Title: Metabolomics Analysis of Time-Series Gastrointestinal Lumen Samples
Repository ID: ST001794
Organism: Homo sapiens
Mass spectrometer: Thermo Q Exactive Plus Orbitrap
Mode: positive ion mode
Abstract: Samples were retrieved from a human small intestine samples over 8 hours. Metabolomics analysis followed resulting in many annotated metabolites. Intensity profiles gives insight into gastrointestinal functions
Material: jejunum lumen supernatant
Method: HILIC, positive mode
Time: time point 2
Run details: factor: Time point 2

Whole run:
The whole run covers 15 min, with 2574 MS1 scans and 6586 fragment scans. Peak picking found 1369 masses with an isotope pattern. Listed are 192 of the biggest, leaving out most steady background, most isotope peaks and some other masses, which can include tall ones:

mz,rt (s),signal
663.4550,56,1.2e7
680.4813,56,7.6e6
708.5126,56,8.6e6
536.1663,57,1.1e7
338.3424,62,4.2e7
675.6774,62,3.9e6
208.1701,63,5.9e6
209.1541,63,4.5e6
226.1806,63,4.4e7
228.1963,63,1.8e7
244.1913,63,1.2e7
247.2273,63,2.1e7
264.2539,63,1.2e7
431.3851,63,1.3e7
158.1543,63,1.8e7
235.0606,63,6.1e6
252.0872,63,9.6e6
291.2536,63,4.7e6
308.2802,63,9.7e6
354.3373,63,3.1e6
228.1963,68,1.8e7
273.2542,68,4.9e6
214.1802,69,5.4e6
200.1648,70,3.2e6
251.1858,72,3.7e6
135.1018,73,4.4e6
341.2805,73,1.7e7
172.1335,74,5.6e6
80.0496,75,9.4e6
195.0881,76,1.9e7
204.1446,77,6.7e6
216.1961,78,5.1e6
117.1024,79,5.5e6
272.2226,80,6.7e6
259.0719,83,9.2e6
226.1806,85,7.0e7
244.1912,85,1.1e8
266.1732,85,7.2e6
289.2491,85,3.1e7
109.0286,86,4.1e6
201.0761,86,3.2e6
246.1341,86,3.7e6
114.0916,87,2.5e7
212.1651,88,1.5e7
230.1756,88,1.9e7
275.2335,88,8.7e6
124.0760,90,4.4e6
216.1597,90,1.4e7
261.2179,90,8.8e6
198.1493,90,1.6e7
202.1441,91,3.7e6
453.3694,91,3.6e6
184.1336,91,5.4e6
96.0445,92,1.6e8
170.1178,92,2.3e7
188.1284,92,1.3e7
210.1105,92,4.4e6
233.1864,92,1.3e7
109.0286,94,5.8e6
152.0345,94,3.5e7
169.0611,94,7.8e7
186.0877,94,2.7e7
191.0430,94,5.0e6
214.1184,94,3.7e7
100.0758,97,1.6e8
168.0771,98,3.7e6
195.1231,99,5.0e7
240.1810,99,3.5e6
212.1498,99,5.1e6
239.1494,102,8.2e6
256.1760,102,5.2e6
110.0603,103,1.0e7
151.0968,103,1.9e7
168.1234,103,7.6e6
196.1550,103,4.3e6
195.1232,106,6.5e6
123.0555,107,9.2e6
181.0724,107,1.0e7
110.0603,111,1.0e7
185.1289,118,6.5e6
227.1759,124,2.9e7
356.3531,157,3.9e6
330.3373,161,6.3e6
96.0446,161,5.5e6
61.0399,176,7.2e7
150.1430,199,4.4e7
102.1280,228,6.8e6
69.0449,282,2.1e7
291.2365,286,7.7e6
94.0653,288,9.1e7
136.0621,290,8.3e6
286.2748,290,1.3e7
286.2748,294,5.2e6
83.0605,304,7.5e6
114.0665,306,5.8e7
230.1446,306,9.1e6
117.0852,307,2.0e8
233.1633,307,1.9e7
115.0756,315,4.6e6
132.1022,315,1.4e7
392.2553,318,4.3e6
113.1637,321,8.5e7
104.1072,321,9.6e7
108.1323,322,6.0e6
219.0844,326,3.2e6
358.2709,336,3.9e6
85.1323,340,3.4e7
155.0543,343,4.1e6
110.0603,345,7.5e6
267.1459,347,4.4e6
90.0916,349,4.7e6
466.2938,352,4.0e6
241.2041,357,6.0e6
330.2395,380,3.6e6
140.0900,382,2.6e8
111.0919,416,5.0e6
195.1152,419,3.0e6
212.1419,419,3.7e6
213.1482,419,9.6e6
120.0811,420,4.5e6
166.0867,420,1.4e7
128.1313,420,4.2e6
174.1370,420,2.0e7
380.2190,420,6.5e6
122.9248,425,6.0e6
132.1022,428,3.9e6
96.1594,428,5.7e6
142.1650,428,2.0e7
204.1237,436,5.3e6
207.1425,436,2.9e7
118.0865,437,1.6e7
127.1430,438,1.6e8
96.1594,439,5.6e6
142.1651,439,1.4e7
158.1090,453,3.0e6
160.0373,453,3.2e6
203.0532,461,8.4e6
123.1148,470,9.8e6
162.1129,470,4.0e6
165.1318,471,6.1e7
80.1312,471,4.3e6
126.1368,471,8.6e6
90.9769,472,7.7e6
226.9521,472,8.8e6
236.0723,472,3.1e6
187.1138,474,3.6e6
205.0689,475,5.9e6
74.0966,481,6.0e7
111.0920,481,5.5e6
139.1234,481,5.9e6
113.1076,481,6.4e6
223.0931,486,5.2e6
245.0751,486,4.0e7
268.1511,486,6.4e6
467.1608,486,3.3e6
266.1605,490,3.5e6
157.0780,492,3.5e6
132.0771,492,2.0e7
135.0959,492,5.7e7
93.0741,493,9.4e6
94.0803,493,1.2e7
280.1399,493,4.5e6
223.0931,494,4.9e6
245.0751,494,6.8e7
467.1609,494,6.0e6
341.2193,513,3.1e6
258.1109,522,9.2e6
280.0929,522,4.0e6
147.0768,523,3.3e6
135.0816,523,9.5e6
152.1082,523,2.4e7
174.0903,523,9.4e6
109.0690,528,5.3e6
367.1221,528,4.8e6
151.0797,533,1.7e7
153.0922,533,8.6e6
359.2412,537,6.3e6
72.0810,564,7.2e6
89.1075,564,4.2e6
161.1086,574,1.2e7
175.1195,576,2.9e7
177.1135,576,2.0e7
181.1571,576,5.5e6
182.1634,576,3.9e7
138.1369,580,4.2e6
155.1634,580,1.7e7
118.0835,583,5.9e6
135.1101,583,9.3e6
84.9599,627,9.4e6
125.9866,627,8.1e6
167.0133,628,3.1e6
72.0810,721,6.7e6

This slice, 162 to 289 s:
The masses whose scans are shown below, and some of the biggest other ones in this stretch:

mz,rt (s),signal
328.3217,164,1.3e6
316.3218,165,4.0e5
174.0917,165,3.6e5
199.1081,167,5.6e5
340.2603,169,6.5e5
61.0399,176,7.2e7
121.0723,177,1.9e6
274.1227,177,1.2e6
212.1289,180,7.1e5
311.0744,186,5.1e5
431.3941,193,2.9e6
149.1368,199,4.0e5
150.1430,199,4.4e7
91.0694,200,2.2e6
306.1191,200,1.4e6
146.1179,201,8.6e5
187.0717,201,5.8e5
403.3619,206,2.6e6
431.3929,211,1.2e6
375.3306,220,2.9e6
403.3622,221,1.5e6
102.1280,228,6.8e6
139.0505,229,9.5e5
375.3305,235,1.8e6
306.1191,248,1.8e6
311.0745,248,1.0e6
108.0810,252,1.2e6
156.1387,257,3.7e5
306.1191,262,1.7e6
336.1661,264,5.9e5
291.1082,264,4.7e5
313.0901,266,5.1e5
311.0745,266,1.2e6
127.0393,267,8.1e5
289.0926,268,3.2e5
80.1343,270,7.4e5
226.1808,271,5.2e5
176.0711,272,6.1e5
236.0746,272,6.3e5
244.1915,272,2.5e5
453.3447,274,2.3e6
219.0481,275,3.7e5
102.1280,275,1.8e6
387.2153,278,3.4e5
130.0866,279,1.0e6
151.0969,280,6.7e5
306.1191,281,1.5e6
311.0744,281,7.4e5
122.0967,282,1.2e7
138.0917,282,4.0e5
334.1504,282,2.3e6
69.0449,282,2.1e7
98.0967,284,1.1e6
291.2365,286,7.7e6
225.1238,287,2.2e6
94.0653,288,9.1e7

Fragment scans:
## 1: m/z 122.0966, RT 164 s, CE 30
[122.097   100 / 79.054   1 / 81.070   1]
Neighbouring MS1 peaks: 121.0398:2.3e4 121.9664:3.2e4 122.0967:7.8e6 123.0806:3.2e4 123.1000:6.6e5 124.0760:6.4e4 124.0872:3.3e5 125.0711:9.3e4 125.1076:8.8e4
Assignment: Composition C8H12N+; not identified further. This scan alone may not settle the call.
Assigned peaks: m/z 122.097 C8H12N+ precursor; m/z 81.070 C6H9+ loss of C2H3N; m/z 79.054 C6H7+ loss of C2H5N

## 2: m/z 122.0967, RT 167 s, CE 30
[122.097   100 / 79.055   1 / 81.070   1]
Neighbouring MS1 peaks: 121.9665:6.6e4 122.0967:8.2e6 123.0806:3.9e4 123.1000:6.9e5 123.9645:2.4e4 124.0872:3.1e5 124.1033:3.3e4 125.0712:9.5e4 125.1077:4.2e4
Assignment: Composition C8H12N+; not identified further. This scan alone may not settle the call.
Assigned peaks: m/z 122.097 C8H12N+ precursor; m/z 81.070 C6H9+ loss of C2H3N; m/z 79.055 C6H7+ loss of C2H5N

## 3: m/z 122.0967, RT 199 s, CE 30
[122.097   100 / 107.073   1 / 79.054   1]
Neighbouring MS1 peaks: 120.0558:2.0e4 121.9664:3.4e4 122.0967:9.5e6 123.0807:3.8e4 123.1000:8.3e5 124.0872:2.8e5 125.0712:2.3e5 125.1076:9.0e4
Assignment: C8H12N+; most likely C8H11N as [M+H]+. No structure assigned. This scan alone may not settle the call.
Assigned peaks: m/z 122.097 C8H12N+ precursor; m/z 107.073 C7H9N+•; m/z 79.054 C6H7+ loss of C2H5N
Structure candidates for C8H11N [M+H]+, most likely first: 2,4,6-Trimethylpyridine, Cc1cc(C)nc(C)c1: 0.37; N,N-Dimethylaniline, CN(C)c1ccccc1: 0.14; 3,5-Xylidine, Cc1cc(C)cc(N)c1: 0.12; not listed: 0.37

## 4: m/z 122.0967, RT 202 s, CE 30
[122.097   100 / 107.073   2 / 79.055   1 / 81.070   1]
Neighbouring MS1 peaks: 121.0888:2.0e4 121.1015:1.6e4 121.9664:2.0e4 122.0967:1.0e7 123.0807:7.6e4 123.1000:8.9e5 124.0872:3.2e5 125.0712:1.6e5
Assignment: C8H12N+; most likely C8H11N as [M+H]+. No structure assigned.
Assigned peaks: m/z 122.097 C8H12N+ precursor; m/z 107.073 C7H9N+•; m/z 81.070 C6H9+ loss of C2H3N; m/z 79.055 C6H7+ loss of C2H5N
Structure candidates for C8H11N [M+H]+, most likely first: 2,4,6-Trimethylpyridine, Cc1cc(C)nc(C)c1: 0.41; N,N-Dimethylaniline, CN(C)c1ccccc1: 0.15; 3,5-Xylidine, Cc1cc(C)cc(N)c1: 0.14; not listed: 0.30

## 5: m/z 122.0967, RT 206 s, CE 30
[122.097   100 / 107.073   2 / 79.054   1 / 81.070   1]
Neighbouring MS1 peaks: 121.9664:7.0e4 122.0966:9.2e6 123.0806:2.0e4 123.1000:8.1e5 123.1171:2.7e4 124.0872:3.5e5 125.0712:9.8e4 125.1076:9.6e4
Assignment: Composition C8H12N+; not identified further.
Assigned peaks: m/z 122.097 C8H12N+ precursor; m/z 107.073 C7H9N+•; m/z 81.070 C6H9+ loss of C2H3N; m/z 79.054 C6H7+ loss of C2H5N

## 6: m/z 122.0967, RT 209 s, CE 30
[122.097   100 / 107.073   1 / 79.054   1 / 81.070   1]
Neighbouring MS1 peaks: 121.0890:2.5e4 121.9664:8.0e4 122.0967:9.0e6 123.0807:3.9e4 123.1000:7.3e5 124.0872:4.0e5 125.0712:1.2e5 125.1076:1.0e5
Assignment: Composition C8H12N+; not identified further.
Assigned peaks: m/z 122.097 C8H12N+ precursor; m/z 107.073 C7H9N+•; m/z 81.070 C6H9+ loss of C2H3N; m/z 79.054 C6H7+ loss of C2H5N

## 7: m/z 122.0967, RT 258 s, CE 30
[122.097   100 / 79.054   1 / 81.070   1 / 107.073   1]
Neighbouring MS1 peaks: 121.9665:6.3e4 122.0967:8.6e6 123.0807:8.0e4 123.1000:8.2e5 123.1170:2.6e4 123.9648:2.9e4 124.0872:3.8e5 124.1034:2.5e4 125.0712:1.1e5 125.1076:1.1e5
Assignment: Composition C8H12N+; not identified further.
Assigned peaks: m/z 122.097 C8H12N+ precursor; m/z 107.073 C7H9N+•; m/z 81.070 C6H9+ loss of C2H3N; m/z 79.054 C6H7+ loss of C2H5N

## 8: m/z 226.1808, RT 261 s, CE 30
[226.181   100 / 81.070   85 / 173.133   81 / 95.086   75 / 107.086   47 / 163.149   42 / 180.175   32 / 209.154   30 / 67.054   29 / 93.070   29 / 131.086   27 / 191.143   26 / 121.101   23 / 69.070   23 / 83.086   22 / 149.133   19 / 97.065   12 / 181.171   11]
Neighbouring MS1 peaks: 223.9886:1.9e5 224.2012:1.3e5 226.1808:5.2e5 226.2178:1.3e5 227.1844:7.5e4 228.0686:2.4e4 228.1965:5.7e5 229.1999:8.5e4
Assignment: Composition C13H24NO2+; not identified further.
Assigned peaks: m/z 226.181 C13H24NO2+ precursor; m/z 209.154 C13H21O2+ loss of NH3; m/z 191.143 C13H19O+ loss of H2O + NH3; m/z 180.175 C12H22N+ loss of CH2O2; m/z 173.133 C13H17+ loss of 2 H2O + NH3; m/z 163.149 C12H19+ loss of CH5NO2; m/z 149.133 C11H17+ loss of C2H7NO2; m/z 131.086 C10H11+; m/z 121.101 C9H13+; m/z 107.086 C8H11+; m/z 97.065 C6H9O+; m/z 95.086 C7H11+; m/z 93.070 C7H9+; m/z 83.086 C6H11+; m/z 81.070 C6H9+; m/z 69.070 C5H9+; m/z 67.054 C5H7+

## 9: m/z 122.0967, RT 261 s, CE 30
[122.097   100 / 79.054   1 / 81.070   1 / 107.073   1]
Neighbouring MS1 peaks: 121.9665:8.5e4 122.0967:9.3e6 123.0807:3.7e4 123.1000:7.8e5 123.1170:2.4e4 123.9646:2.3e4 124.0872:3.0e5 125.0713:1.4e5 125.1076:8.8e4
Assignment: Composition C8H12N+; not identified further.
Assigned peaks: m/z 122.097 C8H12N+ precursor; m/z 107.073 C7H9N+•; m/z 81.070 C6H9+ loss of C2H3N; m/z 79.054 C6H7+ loss of C2H5N

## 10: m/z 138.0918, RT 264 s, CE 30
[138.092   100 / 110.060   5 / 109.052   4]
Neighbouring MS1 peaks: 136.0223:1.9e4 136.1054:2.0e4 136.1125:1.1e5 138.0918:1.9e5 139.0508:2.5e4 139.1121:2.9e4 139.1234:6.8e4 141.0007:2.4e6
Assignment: C8H12NO+; most likely C8H11NO as [M+H]+. No structure assigned.
Assigned peaks: m/z 138.092 C8H12NO+ precursor; m/z 110.060 C6H8NO+ loss of C2H4; m/z 109.052 C6H7NO+•
Structure candidates for C8H11NO [M+H]+, most likely first: p-phenetidine, CCOc1ccc(N)cc1: 0.11; 4-(ethylamino)phenol, CCNc1ccc(O)cc1: 0.05; 2-(ethylamino)phenol, CCNc1ccccc1O: 0.03; not listed: 0.81

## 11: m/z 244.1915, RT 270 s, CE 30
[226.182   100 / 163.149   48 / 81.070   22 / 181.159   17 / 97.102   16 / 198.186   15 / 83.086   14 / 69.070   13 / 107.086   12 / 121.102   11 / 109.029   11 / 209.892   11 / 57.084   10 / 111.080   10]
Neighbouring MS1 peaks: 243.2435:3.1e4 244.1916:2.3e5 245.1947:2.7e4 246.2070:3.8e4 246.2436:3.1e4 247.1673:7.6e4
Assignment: C13H26NO3+; most likely C13H25NO3 as [M+H]+. No structure assigned. Likely class: Fatty Acyls.
Assigned peaks: m/z 226.182 C13H24NO2+ loss of H2O; m/z 198.186 C12H24NO+ loss of CH2O2; m/z 181.159 C12H21O+ loss of CH5NO2; m/z 163.149 C12H19+; m/z 121.102 C9H13+; m/z 111.080 C7H11O+; m/z 109.029 C6H5O2+; m/z 107.086 C8H11+; m/z 97.102 C7H13+; m/z 83.086 C6H11+; m/z 81.070 C6H9+; m/z 69.070 C5H9+
Structure candidates for C13H25NO3 [M+H]+, most likely first: 12-formamidododecanoic acid, O=CNCCCCCCCCCCCC(=O)O: 0.16; N-Undecanoylglycine, CCCCCCCCCCC(=O)NCC(=O)O: 0.09; 13-amino-13-oxotridecanoic acid, NC(=O)CCCCCCCCCCCC(=O)O (in silico): 0.03; not listed: 0.72

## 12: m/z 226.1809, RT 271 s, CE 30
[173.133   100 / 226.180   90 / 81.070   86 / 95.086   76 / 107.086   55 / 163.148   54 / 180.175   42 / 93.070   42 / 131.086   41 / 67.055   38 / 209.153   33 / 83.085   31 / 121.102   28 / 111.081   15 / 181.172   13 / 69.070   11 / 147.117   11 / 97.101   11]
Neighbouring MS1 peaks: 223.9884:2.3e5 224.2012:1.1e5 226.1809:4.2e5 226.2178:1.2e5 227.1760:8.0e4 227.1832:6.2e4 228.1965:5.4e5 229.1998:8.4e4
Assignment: Composition C13H24NO2+; not identified further.
Assigned peaks: m/z 226.180 C13H24NO2+ precursor; m/z 209.153 C13H21O2+ loss of NH3; m/z 180.175 C12H22N+ loss of CH2O2; m/z 173.133 C13H17+ loss of 2 H2O + NH3; m/z 163.148 C12H19+ loss of CH5NO2; m/z 147.117 C11H15+; m/z 131.086 C10H11+; m/z 121.102 C9H13+; m/z 111.081 C7H11O+; m/z 107.086 C8H11+; m/z 97.101 C7H13+; m/z 95.086 C7H11+; m/z 93.070 C7H9+; m/z 83.085 C6H11+; m/z 81.070 C6H9+; m/z 69.070 C5H9+; m/z 67.055 C5H7+

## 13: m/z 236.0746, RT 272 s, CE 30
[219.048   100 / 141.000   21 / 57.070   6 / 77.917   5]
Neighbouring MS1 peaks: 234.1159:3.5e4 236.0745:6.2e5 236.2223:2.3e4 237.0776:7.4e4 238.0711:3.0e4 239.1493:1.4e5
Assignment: Composition C12H14NO2S+; not identified further.
Assigned peaks: m/z 219.048 C12H11O2S+ loss of NH3; m/z 141.000 C6H5O2S+ loss of C6H9N; m/z 57.070 C4H9+

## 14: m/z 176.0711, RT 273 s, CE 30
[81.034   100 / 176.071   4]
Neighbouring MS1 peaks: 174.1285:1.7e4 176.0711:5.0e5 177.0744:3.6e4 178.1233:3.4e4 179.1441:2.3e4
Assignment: Composition C10H10NO2+; not identified further. This scan alone may not settle the call.
Assigned peaks: m/z 176.071 C10H10NO2+ precursor; m/z 81.034 C5H5O+ loss of C5H5NO

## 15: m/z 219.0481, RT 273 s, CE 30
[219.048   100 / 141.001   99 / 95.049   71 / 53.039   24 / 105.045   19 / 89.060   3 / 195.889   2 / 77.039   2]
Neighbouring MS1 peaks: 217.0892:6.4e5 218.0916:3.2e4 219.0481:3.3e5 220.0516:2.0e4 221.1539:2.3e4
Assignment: C12H11O2S+; most likely C12H10O2S as [M+H]+. No structure assigned. Likely class: Benzene and substituted derivatives.
Assigned peaks: m/z 219.048 C12H11O2S+ precursor; m/z 141.001 C6H5O2S+ loss of C6H6; m/z 95.049 C6H7O+; m/z 53.039 C4H5+
Structure candidates for C12H10O2S [M+H]+, most likely first: Diphenylsulfone, O=S(=O)(c1ccccc1)c1ccccc1: 0.45; not listed: 0.55

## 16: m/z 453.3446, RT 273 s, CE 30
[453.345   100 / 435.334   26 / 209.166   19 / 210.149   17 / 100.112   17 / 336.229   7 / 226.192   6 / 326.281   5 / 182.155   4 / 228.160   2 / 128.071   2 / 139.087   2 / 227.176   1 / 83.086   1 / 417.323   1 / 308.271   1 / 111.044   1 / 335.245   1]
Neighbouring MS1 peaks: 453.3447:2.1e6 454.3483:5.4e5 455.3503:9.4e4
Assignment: Composition C24H45N4O4+; not identified further. Likely class: Lactams.
Assigned peaks: m/z 453.345 C24H45N4O4+ precursor; m/z 435.334 C24H43N4O3+ loss of H2O; m/z 417.323 C24H41N4O2+ loss of 2 H2O; m/z 336.229 C18H30N3O3+; m/z 326.281 C18H36N3O2+; m/z 228.160 C12H22NO3+; m/z 227.176 C12H23N2O2+; m/z 226.192 C12H24N3O+; m/z 210.149 C12H20NO2+; m/z 209.166 C12H21N2O+; m/z 182.155 C11H20NO+; m/z 139.087 C7H11N2O+; m/z 128.071 C6H10NO2+; m/z 100.112 C6H14N+; m/z 83.086 C6H11+

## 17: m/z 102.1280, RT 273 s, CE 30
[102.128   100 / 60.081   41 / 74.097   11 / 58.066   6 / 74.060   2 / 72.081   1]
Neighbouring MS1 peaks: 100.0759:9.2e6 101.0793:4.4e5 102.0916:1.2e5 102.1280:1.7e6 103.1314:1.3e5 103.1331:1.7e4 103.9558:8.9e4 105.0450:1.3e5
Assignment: Composition C6H16N+; not identified further. Likely class: Organonitrogen compounds.
Assigned peaks: m/z 102.128 C6H16N+ precursor; m/z 74.097 C4H12N+ loss of C2H4; m/z 60.081 C3H10N+ loss of C3H6; m/z 58.066 C3H8N+ loss of C3H8

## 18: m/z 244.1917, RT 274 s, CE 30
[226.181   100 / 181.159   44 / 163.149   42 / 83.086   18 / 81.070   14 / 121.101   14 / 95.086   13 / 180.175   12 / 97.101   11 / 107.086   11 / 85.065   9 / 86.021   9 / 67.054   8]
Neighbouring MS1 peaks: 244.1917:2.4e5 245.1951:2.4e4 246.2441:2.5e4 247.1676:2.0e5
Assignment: C13H26NO3+; most likely C13H25NO3 as [M+H]+. No structure assigned. Likely class: Fatty Acyls.
Assigned peaks: m/z 226.181 C13H24NO2+ loss of H2O; m/z 181.159 C12H21O+ loss of CH5NO2; m/z 180.175 C12H22N+ loss of CH2O2 + H2O; m/z 163.149 C12H19+; m/z 121.101 C9H13+; m/z 107.086 C8H11+; m/z 97.101 C7H13+; m/z 95.086 C7H11+; m/z 85.065 C5H9O+; m/z 83.086 C6H11+; m/z 81.070 C6H9+; m/z 67.054 C5H7+
Structure candidates for C13H25NO3 [M+H]+, most likely first: 12-formamidododecanoic acid, O=CNCCCCCCCCCCCC(=O)O: 0.16; N-Undecanoylglycine, CCCCCCCCCCC(=O)NCC(=O)O: 0.09; 13-amino-13-oxotridecanoic acid, NC(=O)CCCCCCCCCCCC(=O)O (in silico): 0.03; not listed: 0.72

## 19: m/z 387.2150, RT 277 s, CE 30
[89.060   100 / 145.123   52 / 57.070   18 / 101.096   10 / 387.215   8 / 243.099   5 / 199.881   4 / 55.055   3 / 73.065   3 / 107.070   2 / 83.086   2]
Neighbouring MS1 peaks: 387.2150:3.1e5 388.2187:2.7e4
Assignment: C16H36O8P+; most likely C16H35O8P as [M+H]+. No structure assigned.
Assigned peaks: m/z 387.215 C16H36O8P+ precursor; m/z 243.099 C8H20O6P+; m/z 145.123 C8H17O2+; m/z 101.096 C6H13O+; m/z 89.060 C4H9O2+; m/z 57.070 C4H9+
Structure candidates for C16H35O8P [M+H]+, most likely first: bis[2-(2-butoxyethoxy)ethyl] hydrogen phosphate, CCCCOCCOCCOP(=O)(O)OCCOCCOCCCC: 0.34; not listed: 0.66

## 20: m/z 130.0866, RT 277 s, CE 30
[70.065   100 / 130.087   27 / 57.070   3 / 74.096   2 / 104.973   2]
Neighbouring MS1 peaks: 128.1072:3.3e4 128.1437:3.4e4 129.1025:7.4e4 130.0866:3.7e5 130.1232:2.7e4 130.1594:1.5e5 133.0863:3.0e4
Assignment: C6H12NO2+; most likely C6H11NO2 as [M+H]+. No structure assigned.
Assigned peaks: m/z 130.087 C6H12NO2+ precursor; m/z 70.065 C4H8N+ loss of C2H4O2
Structure candidates for C6H11NO2 [M+H]+, most likely first: Methyl D-prolinate, COC(=O)C1CCCN1: 0.34; O=C(O)CC1CCCN1: 0.12; not listed: 0.54

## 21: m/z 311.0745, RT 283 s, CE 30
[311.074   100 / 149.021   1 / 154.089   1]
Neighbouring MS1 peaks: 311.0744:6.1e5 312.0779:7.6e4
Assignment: Ion formula probably C12H16NaO8+. This scan alone may not settle the call.
Assigned peaks: m/z 311.074 C12H16NaO8+ precursor; m/z 149.021 C6H6NaO3+

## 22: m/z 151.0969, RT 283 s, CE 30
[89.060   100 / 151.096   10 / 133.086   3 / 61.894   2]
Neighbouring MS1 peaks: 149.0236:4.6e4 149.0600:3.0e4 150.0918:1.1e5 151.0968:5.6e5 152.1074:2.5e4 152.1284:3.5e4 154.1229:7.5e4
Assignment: C6H15O4+; most likely C6H14O4 as [M+H]+. No structure assigned.
Assigned peaks: m/z 151.096 C6H15O4+ precursor; m/z 89.060 C4H9O2+ loss of C2H6O2
Structure candidates for C6H14O4 [M+H]+, most likely first: Triethylene glycol, OCCOCCOCCO: 0.41; not listed: 0.59

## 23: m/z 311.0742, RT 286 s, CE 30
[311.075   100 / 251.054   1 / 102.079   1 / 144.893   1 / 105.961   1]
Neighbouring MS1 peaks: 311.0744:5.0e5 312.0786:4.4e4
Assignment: Ion formula probably C12H16NaO8+.

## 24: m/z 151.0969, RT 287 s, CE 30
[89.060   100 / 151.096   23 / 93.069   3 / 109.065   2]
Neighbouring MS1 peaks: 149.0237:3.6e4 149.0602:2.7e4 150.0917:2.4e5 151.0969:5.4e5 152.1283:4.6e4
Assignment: C6H15O4+; most likely C6H14O4 as [M+H]+. No structure assigned.
Assigned peaks: m/z 151.096 C6H15O4+ precursor; m/z 89.060 C4H9O2+ loss of C2H6O2
Structure candidates for C6H14O4 [M+H]+, most likely first: Triethylene glycol, OCCOCCOCCO: 0.41; not listed: 0.59

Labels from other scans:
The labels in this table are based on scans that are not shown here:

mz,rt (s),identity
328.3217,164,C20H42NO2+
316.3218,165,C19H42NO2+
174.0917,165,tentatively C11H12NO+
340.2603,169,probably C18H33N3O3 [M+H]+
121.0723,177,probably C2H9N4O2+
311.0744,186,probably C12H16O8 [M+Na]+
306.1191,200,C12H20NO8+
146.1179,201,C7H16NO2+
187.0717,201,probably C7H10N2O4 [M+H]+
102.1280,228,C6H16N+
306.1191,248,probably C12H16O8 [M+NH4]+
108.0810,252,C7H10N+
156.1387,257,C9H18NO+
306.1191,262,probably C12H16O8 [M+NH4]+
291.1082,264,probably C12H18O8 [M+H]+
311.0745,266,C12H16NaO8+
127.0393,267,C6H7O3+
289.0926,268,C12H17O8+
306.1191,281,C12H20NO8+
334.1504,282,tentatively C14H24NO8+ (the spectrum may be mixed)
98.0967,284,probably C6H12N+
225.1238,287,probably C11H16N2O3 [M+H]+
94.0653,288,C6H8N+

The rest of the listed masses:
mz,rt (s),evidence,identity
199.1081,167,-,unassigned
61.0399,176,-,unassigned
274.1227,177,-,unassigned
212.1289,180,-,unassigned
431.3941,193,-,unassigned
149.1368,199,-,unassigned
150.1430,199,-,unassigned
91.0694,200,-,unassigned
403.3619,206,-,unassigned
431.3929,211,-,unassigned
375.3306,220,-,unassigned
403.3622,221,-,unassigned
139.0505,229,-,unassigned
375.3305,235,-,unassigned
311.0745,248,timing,probably [M+Na]+ of the molecule that gives 306.1191 (C12H16O8)
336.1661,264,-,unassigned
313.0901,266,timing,probably [M+Na]+ of the molecule that gives 291.1082 (C12H18O8)
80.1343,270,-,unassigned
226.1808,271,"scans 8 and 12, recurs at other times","C13H24NO2+ (perhaps background, or a peak's tail)"
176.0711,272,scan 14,probably C10H10NO2+
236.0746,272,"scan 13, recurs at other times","C12H14NO2S+ (perhaps background, or a peak's tail)"
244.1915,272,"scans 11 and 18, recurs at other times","probably C13H25NO3 [M+H]+ (perhaps background, or a peak's tail)"
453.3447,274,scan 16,C24H45N4O4+
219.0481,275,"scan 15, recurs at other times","probably C12H10O2S [M+H]+ (perhaps background, or a peak's tail)"
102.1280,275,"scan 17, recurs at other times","C6H16N+ (perhaps background, or a peak's tail)"
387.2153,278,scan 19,probably C16H35O8P [M+H]+
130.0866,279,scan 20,probably C6H11NO2 [M+H]+
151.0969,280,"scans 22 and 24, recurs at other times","probably C6H14O4 [M+H]+ (perhaps background, or a peak's tail)"
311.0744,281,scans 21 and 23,tentatively C12H16NaO8+
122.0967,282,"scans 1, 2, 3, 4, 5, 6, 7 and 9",probably C8H11N [M+H]+
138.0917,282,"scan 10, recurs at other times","probably C8H11NO [M+H]+ (perhaps background, or a peak's tail)"
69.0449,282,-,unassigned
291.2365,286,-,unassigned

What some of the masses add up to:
- At 248 s, 2 masses probably come from one molecule, C12H16O8: 306.1191 [M+NH4]+ and 311.0745 [M+Na]+.
- At 264 s, 2 masses probably come from one molecule, C12H18O8: 291.1082 [M+H]+ and 313.0901 [M+Na]+.